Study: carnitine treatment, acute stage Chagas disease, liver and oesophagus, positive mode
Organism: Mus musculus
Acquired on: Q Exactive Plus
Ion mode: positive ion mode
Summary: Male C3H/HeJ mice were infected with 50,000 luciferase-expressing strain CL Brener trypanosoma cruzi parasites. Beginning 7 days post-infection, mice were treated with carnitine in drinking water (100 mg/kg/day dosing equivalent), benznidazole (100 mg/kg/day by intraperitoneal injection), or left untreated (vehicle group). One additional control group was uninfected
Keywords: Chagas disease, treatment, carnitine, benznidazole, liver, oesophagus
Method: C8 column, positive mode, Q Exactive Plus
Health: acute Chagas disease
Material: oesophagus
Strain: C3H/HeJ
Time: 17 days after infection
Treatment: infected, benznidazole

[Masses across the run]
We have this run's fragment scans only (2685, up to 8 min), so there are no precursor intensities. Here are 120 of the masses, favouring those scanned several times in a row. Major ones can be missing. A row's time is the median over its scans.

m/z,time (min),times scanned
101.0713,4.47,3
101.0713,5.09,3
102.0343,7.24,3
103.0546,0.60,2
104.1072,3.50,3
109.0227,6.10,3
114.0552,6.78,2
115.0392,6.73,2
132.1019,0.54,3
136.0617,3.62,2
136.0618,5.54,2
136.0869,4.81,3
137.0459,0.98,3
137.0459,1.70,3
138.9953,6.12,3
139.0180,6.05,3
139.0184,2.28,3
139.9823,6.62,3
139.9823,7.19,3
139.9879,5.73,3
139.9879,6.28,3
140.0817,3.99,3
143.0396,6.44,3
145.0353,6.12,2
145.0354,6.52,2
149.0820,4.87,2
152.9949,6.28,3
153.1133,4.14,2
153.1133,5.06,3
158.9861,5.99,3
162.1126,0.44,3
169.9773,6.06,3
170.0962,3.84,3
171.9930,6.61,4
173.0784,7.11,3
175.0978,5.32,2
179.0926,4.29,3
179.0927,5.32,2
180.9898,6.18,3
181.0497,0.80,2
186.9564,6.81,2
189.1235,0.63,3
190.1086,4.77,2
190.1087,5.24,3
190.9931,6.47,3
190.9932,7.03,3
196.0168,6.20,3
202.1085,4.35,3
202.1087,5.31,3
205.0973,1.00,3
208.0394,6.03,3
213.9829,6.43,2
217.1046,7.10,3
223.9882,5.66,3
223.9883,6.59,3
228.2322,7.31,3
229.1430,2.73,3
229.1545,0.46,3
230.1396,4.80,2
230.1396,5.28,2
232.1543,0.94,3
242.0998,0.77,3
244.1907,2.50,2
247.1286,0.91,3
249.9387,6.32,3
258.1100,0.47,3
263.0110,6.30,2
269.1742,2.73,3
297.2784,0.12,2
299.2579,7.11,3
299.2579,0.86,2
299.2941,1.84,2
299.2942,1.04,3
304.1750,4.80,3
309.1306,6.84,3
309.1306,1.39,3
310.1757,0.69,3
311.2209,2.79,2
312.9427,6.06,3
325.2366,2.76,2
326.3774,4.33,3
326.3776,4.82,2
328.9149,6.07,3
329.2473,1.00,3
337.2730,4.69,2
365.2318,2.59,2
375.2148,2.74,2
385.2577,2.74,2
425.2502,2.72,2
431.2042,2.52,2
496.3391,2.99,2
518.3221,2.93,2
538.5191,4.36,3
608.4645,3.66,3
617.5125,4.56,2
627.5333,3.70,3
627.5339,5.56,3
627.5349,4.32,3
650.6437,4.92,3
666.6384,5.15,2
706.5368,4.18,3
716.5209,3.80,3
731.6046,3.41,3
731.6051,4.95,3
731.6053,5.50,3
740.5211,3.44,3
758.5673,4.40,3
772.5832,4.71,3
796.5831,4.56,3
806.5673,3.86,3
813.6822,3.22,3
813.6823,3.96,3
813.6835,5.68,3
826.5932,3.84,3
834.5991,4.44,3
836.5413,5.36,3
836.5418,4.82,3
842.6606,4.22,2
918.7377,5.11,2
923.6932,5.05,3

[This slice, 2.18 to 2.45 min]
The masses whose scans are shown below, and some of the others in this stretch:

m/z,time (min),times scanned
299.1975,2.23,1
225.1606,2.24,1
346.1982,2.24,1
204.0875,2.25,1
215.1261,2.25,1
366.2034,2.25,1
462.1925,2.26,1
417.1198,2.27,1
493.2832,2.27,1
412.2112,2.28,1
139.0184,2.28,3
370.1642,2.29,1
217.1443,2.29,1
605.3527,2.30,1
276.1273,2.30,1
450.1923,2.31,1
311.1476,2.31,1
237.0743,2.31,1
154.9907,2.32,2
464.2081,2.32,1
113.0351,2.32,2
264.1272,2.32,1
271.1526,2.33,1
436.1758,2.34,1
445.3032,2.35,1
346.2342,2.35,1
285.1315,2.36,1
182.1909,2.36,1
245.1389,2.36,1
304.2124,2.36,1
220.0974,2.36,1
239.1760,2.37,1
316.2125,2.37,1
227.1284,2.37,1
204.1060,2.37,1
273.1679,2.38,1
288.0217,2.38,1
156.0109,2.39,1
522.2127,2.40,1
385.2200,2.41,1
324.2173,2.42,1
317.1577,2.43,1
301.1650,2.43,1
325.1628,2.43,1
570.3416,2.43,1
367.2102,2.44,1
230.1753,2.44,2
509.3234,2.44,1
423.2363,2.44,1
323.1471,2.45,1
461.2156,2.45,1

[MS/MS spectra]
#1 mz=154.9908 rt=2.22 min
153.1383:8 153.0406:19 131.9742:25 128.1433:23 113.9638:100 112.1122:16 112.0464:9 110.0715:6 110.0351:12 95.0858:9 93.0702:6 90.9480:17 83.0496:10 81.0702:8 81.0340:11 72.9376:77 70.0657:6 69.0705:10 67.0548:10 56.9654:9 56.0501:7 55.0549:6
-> Likely iron adduct ion: FeC4H7N2O+.

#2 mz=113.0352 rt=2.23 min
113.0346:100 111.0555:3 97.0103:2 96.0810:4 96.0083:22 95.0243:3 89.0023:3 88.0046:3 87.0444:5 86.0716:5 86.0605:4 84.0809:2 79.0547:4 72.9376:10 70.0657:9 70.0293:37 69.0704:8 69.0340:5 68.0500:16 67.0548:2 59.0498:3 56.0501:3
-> Tentatively Uracil, O=c1cc[nH]c(=O)[nH]1 (C4H4N2O2, [M+H]+).

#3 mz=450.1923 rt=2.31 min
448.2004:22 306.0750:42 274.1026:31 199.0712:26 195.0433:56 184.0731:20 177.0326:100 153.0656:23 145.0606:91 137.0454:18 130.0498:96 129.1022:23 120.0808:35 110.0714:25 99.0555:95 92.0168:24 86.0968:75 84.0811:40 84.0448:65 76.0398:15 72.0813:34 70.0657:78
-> Tentative composition C18H32N3O8S+. A better scan would help confirm this.
Assigned peaks: 70.0657 C4H8N+; 72.0813 C4H10N+; 76.0398 C2H6NO2+; 84.0448 C4H6NO+; 84.0811 C5H10N+; 86.0968 C5H12N+; 92.0168 C2H6NOS+; 99.0555 C4H7N2O+; 110.0714 C5H8N3+; 120.0808 C8H10N+; 129.1022 C6H13N2O+; 130.0498 C5H8NO3+; 137.0454 C4H9O5+; 145.0606 C5H9N2O3+; 153.0656 C7H9N2O2+; 195.0433 C5H11N2O4S+; 199.0712 C8H11N2O4+; 306.0750 C10H16N3O6S+

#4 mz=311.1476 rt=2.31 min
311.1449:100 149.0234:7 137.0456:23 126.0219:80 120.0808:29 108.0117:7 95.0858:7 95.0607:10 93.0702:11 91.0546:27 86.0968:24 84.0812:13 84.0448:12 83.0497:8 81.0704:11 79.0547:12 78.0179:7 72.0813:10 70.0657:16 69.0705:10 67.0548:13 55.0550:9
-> Low-mass fragments fit 120.0808 C8H10N+, 95.0858 C7H11+, 95.0607 C5H7N2+, 93.0702 C7H9+, 91.0546 C7H7+, 86.0968 C5H12N+, 84.0812 C5H10N+, 84.0448 C4H6NO+, 83.0497 C5H7O+, 81.0704 C6H9+, 79.0547 C6H7+, 72.0813 C4H10N+, 70.0657 C4H8N+, 69.0705 C5H9+, 67.0548 C5H7+, 55.0550 C4H7+. No confident formula. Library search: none.

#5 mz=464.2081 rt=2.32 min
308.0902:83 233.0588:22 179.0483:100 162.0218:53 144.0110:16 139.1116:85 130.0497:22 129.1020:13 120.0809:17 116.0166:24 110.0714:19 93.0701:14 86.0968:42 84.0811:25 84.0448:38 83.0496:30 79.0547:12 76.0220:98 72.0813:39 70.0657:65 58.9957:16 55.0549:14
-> [M+H]+ of C19H33N3O8S. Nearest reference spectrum 4-hydroxynonenal glutathione, CCCCCC(O)C(CC=O)SCC(NC(=O)CCC(N)C(=O)O)C(=O)NCC(=O)O; the fit is partial, so an isomer is as likely.
Assigned peaks: 76.0220 C2H6NS+; 83.0496 C5H7O+; 84.0448 C4H6NO+; 84.0811 C5H10N+; 86.0968 C5H12N+; 116.0166 C4H6NOS+; 130.0497 C5H8NO3+; 139.1116 C9H15O+; 162.0218 C5H8NO3S+; 179.0483 C5H11N2O3S+; 308.0902 C10H18N3O6S+

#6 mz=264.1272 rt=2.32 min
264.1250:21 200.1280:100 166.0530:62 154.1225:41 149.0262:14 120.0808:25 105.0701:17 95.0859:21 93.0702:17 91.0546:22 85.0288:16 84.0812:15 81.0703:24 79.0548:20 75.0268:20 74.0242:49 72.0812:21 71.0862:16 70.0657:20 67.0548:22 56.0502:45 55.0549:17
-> Ion C11H22NO4S+, likely [M+H]+ of C11H21NO4S; structure open.
Assigned peaks: 55.0549 C4H7+; 56.0502 C3H6N+; 67.0548 C5H7+; 70.0657 C4H8N+; 71.0862 C5H11+; 72.0812 C4H10N+; 74.0242 C2H4NO2+; 79.0548 C6H7+; 81.0703 C6H9+; 84.0812 C5H10N+; 85.0288 C4H5O2+; 91.0546 C7H7+; 93.0702 C7H9+; 95.0859 C7H11+; 105.0701 C8H9+; 120.0808 C8H10N+; 149.0262 C5H9O3S+; 154.1225 C9H16NO+; 166.0530 C5H12NO3S+ (C6H10O lost); 200.1280 C10H18NO3+ (CH4OS lost); 264.1250 C11H22NO4S+ precursor

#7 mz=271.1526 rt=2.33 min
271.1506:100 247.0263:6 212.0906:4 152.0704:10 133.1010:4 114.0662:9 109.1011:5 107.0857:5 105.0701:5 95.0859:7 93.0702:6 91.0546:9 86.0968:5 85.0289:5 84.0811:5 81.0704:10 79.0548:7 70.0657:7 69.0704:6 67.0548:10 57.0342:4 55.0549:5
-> Losses from the precursor: C6H10O5 to 109.1011. Low-mass fragments fit 133.1010 C10H13+, 114.0662 C4H8N3O+, 109.1011 C8H13+, 107.0857 C8H11+, 105.0701 C8H9+, 95.0859 C7H11+, 93.0702 C7H9+, 91.0546 C7H7+, 86.0968 C5H12N+, 85.0289 C4H5O2+, 84.0811 C5H10N+, 81.0704 C6H9+, 79.0548 C6H7+, 70.0657 C4H8N+, 69.0704 C5H9+, 67.0548 C5H7+, 57.0342 C3H5O+, 55.0549 C4H7+. Candidate ion formulas, none certain: C8H24N4O4P+, score 0.13. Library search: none.

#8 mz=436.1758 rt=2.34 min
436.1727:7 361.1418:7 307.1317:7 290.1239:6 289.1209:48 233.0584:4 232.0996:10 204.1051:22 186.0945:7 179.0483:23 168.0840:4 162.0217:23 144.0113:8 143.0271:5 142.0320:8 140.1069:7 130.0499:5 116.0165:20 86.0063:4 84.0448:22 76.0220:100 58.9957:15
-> Ion C17H30N3O8S+, likely [M+H]+ of C17H29N3O8S; structure open. Likely class: Carboxylic acids and derivatives.
Assigned peaks: 58.9957 C2H3S+; 76.0220 C2H6NS+; 84.0448 C4H6NO+; 116.0165 C4H6NOS+; 130.0499 C5H8NO3+; 140.1069 C8H14NO+; 142.0320 C6H8NOS+; 143.0271 C5H7N2OS+; 144.0113 C5H6NO2S+; 162.0217 C5H8NO3S+; 179.0483 C5H11N2O3S+; 186.0945 C9H16NOS+; 204.1051 C9H18NO2S+; 289.1209 C12H21N2O4S+; 307.1317 C12H23N2O5S+; 361.1418 C15H25N2O6S+ (C2H5NO2 lost); 436.1727 C17H30N3O8S+ precursor

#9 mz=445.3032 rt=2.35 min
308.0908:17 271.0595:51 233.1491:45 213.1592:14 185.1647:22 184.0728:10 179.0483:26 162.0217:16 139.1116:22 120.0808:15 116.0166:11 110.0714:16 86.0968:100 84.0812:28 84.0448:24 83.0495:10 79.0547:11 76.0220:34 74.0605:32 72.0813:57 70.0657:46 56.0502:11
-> Ion C21H41N4O6+, likely [M+H]+ of C21H40N4O6; structure open. A better scan would help confirm this.
Assigned peaks: 56.0502 C3H6N+; 70.0657 C4H8N+; 72.0813 C4H10N+; 74.0605 C3H8NO+; 79.0547 C6H7+; 83.0495 C5H7O+; 84.0448 C4H6NO+; 84.0812 C5H10N+; 86.0968 C5H12N+; 110.0714 C5H8N3+; 120.0808 C8H10N+; 139.1116 C9H15O+; 185.1647 C10H21N2O+; 213.1592 C11H21N2O2+; 233.1491 C10H21N2O4+

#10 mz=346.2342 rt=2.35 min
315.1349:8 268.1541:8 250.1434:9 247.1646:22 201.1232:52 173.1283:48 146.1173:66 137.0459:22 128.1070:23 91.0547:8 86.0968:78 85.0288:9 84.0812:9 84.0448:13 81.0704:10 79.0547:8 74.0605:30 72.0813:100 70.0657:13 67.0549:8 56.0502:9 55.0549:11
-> Ion C16H32N3O5+, likely [M+H]+ of C16H31N3O5; structure open. A better scan would help confirm this.
Assigned peaks: 55.0549 C4H7+; 56.0502 C3H6N+; 67.0549 C5H7+; 70.0657 C4H8N+; 72.0813 C4H10N+; 74.0605 C3H8NO+; 79.0547 C6H7+; 81.0704 C6H9+; 84.0448 C4H6NO+; 84.0812 C5H10N+; 85.0288 C4H5O2+; 86.0968 C5H12N+; 91.0547 C7H7+; 128.1070 C7H14NO+; 146.1173 C7H16NO2+; 173.1283 C8H17N2O2+; 201.1232 C9H17N2O3+; 247.1646 C11H23N2O4+ (C5H9NO lost); 250.1434 C14H20NO3+; 268.1541 C14H22NO4+

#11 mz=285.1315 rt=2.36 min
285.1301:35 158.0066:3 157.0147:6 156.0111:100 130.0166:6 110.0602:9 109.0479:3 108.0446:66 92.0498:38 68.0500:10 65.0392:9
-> Low-mass fragments fit 108.0446 C6H6NO+, 92.0498 C6H6N+, 68.0500 C4H6N+, 65.0392 C5H5+. No confident formula. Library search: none.

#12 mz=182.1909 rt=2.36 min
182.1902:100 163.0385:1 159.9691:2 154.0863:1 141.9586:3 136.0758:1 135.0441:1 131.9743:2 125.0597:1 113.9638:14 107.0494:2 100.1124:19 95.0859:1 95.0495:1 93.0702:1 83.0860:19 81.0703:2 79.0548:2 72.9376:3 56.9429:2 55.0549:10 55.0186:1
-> Composition C12H24N+; not identified further.
Assigned peaks: 55.0549 C4H7+; 79.0548 C6H7+; 81.0703 C6H9+; 83.0860 C6H11+ (C6H13N lost); 93.0702 C7H9+; 95.0859 C7H11+ (C5H13N lost); 100.1124 C6H14N+ (C6H10 lost); 182.1902 C12H24N+ precursor

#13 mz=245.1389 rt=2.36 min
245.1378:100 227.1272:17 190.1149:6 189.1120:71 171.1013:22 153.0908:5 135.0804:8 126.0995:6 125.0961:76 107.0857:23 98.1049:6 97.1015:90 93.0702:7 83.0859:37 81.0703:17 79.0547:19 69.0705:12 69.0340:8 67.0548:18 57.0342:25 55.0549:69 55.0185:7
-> Composition C12H21O5+; not identified further.
Assigned peaks: 55.0185 C3H3O+; 55.0549 C4H7+; 57.0342 C3H5O+; 67.0548 C5H7+; 69.0340 C4H5O+; 69.0705 C5H9+; 79.0547 C6H7+; 81.0703 C6H9+; 83.0859 C6H11+; 93.0702 C7H9+; 97.1015 C7H13+; 107.0857 C8H11+; 125.0961 C8H13O+; 135.0804 C9H11O+; 153.0908 C9H13O2+ (C3H8O3 lost); 171.1013 C9H15O3+ (C3H6O2 lost); 189.1120 C9H17O4+ (C3H4O lost); 227.1272 C12H19O4+ (H2O lost); 245.1378 C12H21O5+ precursor

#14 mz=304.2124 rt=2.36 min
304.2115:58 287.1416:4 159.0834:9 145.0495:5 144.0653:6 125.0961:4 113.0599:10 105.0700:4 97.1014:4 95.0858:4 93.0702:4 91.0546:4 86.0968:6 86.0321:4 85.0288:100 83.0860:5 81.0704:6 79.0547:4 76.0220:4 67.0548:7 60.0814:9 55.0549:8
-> Fragments are those of a acylcarnitine. Mass fits CAR 8:0;O, C15H29NO5, as [M+H]+.
Assigned peaks: 55.0549 C4H7+; 60.0814 C3H10N+; 67.0548 C5H7+; 79.0547 C6H7+; 81.0704 C6H9+; 83.0860 C6H11+; 85.0288 C4H5O2+; 86.0968 C5H12N+; 91.0546 C7H7+; 93.0702 C7H9+; 95.0858 C7H11+; 105.0700 C8H9+; 113.0599 C6H9O2+; 125.0961 C8H13O+; 144.0653 C6H10NO3+; 145.0495 C6H9O4+; 304.2115 C15H30NO5+ precursor

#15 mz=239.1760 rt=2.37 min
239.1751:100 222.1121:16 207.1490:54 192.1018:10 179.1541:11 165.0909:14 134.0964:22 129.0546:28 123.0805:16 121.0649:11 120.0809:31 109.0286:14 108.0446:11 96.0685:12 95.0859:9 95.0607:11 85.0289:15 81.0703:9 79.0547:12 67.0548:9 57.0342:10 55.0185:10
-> Tentative composition C13H23N2O2+. This spectrum alone may not be enough to confirm it.
Assigned peaks: 55.0185 C3H3O+; 57.0342 C3H5O+; 67.0548 C5H7+; 79.0547 C6H7+; 81.0703 C6H9+; 85.0289 C4H5O2+; 95.0607 C5H7N2+; 95.0859 C7H11+; 108.0446 C6H6NO+; 109.0286 C6H5O2+; 120.0809 C8H10N+; 121.0649 C8H9O+; 123.0805 C8H11O+; 134.0964 C9H12N+; 165.0909 C10H13O2+ (C3H10N2 lost); 179.1541 C11H19N2+ (C2H4O2 lost); 207.1490 C12H19N2O+ (CH4O lost); 239.1751 C13H23N2O2+ precursor

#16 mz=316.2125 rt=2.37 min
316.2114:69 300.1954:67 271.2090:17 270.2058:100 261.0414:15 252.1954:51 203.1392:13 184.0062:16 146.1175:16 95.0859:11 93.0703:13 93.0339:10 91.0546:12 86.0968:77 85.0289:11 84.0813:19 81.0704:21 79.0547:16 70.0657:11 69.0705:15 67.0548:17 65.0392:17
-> Ion C16H30NO5+, likely [M+H]+ of C16H29NO5; structure open.
Assigned peaks: 65.0392 C5H5+; 67.0548 C5H7+; 69.0705 C5H9+; 70.0657 C4H8N+; 79.0547 C6H7+; 81.0704 C6H9+; 84.0813 C5H10N+; 85.0289 C4H5O2+; 86.0968 C5H12N+; 91.0546 C7H7+; 93.0339 C6H5O+; 93.0703 C7H9+; 95.0859 C7H11+; 146.1175 C7H16NO2+; 252.1954 C15H26NO2+ (CH2O2 + H2O lost); 270.2058 C15H28NO3+ (CH2O2 lost); 316.2114 C16H30NO5+ precursor

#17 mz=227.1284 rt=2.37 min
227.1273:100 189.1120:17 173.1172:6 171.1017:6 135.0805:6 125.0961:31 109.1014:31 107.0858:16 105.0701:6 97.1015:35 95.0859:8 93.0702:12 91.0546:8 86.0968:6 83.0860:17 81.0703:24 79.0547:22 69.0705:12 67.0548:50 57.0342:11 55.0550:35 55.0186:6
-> Losses from the precursor: C5H8O4 to 95.0859, C6H10O4 to 81.0703. Low-mass fragments fit 109.1014 C8H13+, 107.0858 C8H11+, 105.0701 C8H9+, 97.1015 C7H13+, 95.0859 C7H11+, 93.0702 C7H9+, 91.0546 C7H7+, 86.0968 C5H12N+, 83.0860 C6H11+, 81.0703 C6H9+, 79.0547 C6H7+, 69.0705 C5H9+, 67.0548 C5H7+, 57.0342 C3H5O+, 55.0550 C4H7+, 55.0186 C3H3O+. Candidate ion formulas, none certain: C13H15N4+, score 0.09. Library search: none.

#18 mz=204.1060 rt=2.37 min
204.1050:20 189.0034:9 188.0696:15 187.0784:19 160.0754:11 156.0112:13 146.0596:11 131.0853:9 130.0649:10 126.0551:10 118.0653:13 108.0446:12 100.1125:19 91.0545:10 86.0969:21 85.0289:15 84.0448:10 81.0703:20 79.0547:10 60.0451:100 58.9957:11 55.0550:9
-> Ion C9H18NO2S+, likely [M+H]+ of C9H17NO2S; structure open. Likely class: Carboxylic acids and derivatives. A better scan would help confirm this.
Possible structures for C9H17NO2S [M+H]+ (probability): 2-pentyl-1,3-thiazolidine-4-carboxylic acid, CCCCCC1NC(C(=O)O)CS1 30%; 2-pentan-2-yl-1,3-thiazolidine-4-carboxylic acid, CCCC(C)C1NC(C(=O)O)CS1 5%; other 65%
Assigned peaks: 55.0550 C4H7+; 58.9957 C2H3S+; 60.0451 C2H6NO+; 79.0547 C6H7+; 81.0703 C6H9+; 84.0448 C4H6NO+; 85.0289 C4H5O2+; 86.0969 C5H12N+; 91.0545 C7H7+; 100.1125 C6H14N+; 108.0446 C6H6NO+; 118.0653 C8H8N+; 126.0551 C6H8NO2+; 187.0784 C9H15O2S+ (NH3 lost); 204.1050 C9H18NO2S+ precursor

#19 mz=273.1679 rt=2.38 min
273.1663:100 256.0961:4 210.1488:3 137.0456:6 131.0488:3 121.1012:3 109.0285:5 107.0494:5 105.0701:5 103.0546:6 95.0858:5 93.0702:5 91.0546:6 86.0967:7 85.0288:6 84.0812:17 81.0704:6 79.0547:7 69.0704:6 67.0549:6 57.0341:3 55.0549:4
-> Low-mass fragments fit 121.1012 C9H13+, 105.0701 C8H9+, 103.0546 C8H7+, 95.0858 C7H11+, 93.0702 C7H9+, 91.0546 C7H7+, 86.0967 C5H12N+, 84.0812 C5H10N+, 81.0704 C6H9+, 79.0547 C6H7+, 69.0704 C5H9+, 67.0549 C5H7+, 57.0341 C3H5O+, 55.0549 C4H7+. No confident formula. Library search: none.

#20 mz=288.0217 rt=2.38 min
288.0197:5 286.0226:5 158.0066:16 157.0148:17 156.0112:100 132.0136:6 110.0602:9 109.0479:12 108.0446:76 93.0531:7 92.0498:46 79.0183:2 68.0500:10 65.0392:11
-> Tentatively Cc1onc(NS(=O)(=O)c2ccc(N)cc2)c1Cl (C10H10ClN3O3S, [M+H]+). A better scan would help confirm this.
Possible structures for C10H10ClN3O3S [M+H]+ (probability): Cc1onc(NS(=O)(=O)c2ccc(N)cc2)c1Cl 53%; other 47%
Assigned peaks: 65.0392 C5H5+; 68.0500 C4H6N+; 92.0498 C6H6N+; 108.0446 C6H6NO+; 110.0602 C6H8NO+; 156.0112 C6H6NO2S+; 288.0197 C10H11ClN3O3S+ precursor

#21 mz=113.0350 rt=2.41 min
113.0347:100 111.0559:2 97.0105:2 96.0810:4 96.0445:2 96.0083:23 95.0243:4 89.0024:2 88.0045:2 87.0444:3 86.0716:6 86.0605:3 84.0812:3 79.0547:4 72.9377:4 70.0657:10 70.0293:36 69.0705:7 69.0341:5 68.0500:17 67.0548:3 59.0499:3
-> Tentatively Uracil, O=c1cc[nH]c(=O)[nH]1 (C4H4N2O2, [M+H]+). Likely class: Diazines.
Possible structures for C4H4N2O2 [M+H]+ (probability): Uracil, O=c1cc[nH]c(=O)[nH]1 56%; other 44%
Assigned peaks: 70.0293 C3H4NO+ (HNCO lost); 95.0243 C4H3N2O+ (H2O lost); 96.0083 C4H2NO2+ (NH3 lost); 113.0347 C4H5N2O2+ precursor

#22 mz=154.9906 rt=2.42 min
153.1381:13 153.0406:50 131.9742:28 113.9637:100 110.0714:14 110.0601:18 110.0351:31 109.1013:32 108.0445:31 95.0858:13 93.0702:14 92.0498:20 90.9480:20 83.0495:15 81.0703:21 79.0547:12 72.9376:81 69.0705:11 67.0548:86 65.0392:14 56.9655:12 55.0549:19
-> Likely iron adduct ion: FeC4H7N2O+.

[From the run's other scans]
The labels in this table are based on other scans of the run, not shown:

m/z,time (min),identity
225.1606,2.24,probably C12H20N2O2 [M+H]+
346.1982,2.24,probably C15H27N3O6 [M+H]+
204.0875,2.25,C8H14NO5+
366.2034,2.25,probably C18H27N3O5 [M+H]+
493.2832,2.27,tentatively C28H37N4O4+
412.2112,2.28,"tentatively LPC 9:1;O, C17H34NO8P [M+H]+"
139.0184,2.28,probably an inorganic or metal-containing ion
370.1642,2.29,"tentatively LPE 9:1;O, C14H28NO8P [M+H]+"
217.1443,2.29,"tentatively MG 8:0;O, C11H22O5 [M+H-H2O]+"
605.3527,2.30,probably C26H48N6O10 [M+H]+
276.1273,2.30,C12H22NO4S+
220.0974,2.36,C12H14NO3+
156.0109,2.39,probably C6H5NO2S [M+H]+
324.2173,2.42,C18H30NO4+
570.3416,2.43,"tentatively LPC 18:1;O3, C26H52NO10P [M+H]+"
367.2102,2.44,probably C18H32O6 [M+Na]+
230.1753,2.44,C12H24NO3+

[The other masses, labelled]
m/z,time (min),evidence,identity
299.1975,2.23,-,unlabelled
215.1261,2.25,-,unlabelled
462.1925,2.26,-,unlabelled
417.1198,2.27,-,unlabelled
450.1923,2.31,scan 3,tentatively C18H32N3O8S+
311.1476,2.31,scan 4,unlabelled
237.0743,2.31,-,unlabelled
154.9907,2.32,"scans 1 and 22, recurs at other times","probably an iron adduct ion (perhaps background, or a peak's tail)"
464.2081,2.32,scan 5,"tentatively 4-hydroxynonenal glutathione or an isomer, C19H33N3O8S [M+H]+"
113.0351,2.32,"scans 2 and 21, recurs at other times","tentatively Uracil, C4H4N2O2 [M+H]+ (perhaps background, or a peak's tail)"
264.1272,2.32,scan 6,probably C11H21NO4S [M+H]+
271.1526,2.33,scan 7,unlabelled
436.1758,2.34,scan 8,probably C17H29N3O8S [M+H]+
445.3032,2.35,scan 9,probably C21H40N4O6 [M+H]+
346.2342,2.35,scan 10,probably C16H31N3O5 [M+H]+
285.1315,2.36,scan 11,unlabelled
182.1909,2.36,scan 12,C12H24N+
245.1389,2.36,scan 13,C12H21O5+
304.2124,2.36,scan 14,"CAR 8:0;O, C15H29NO5 [M+H]+"
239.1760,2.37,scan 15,tentatively C13H23N2O2+
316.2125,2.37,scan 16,probably C16H29NO5 [M+H]+
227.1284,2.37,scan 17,unlabelled
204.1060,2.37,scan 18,probably C9H17NO2S [M+H]+
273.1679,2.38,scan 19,unlabelled
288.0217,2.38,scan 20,"tentatively Cc1onc(NS(=O)(=O)c2ccc(N)cc2)c1Cl, C10H10ClN3O3S [M+H]+, often an added standard"
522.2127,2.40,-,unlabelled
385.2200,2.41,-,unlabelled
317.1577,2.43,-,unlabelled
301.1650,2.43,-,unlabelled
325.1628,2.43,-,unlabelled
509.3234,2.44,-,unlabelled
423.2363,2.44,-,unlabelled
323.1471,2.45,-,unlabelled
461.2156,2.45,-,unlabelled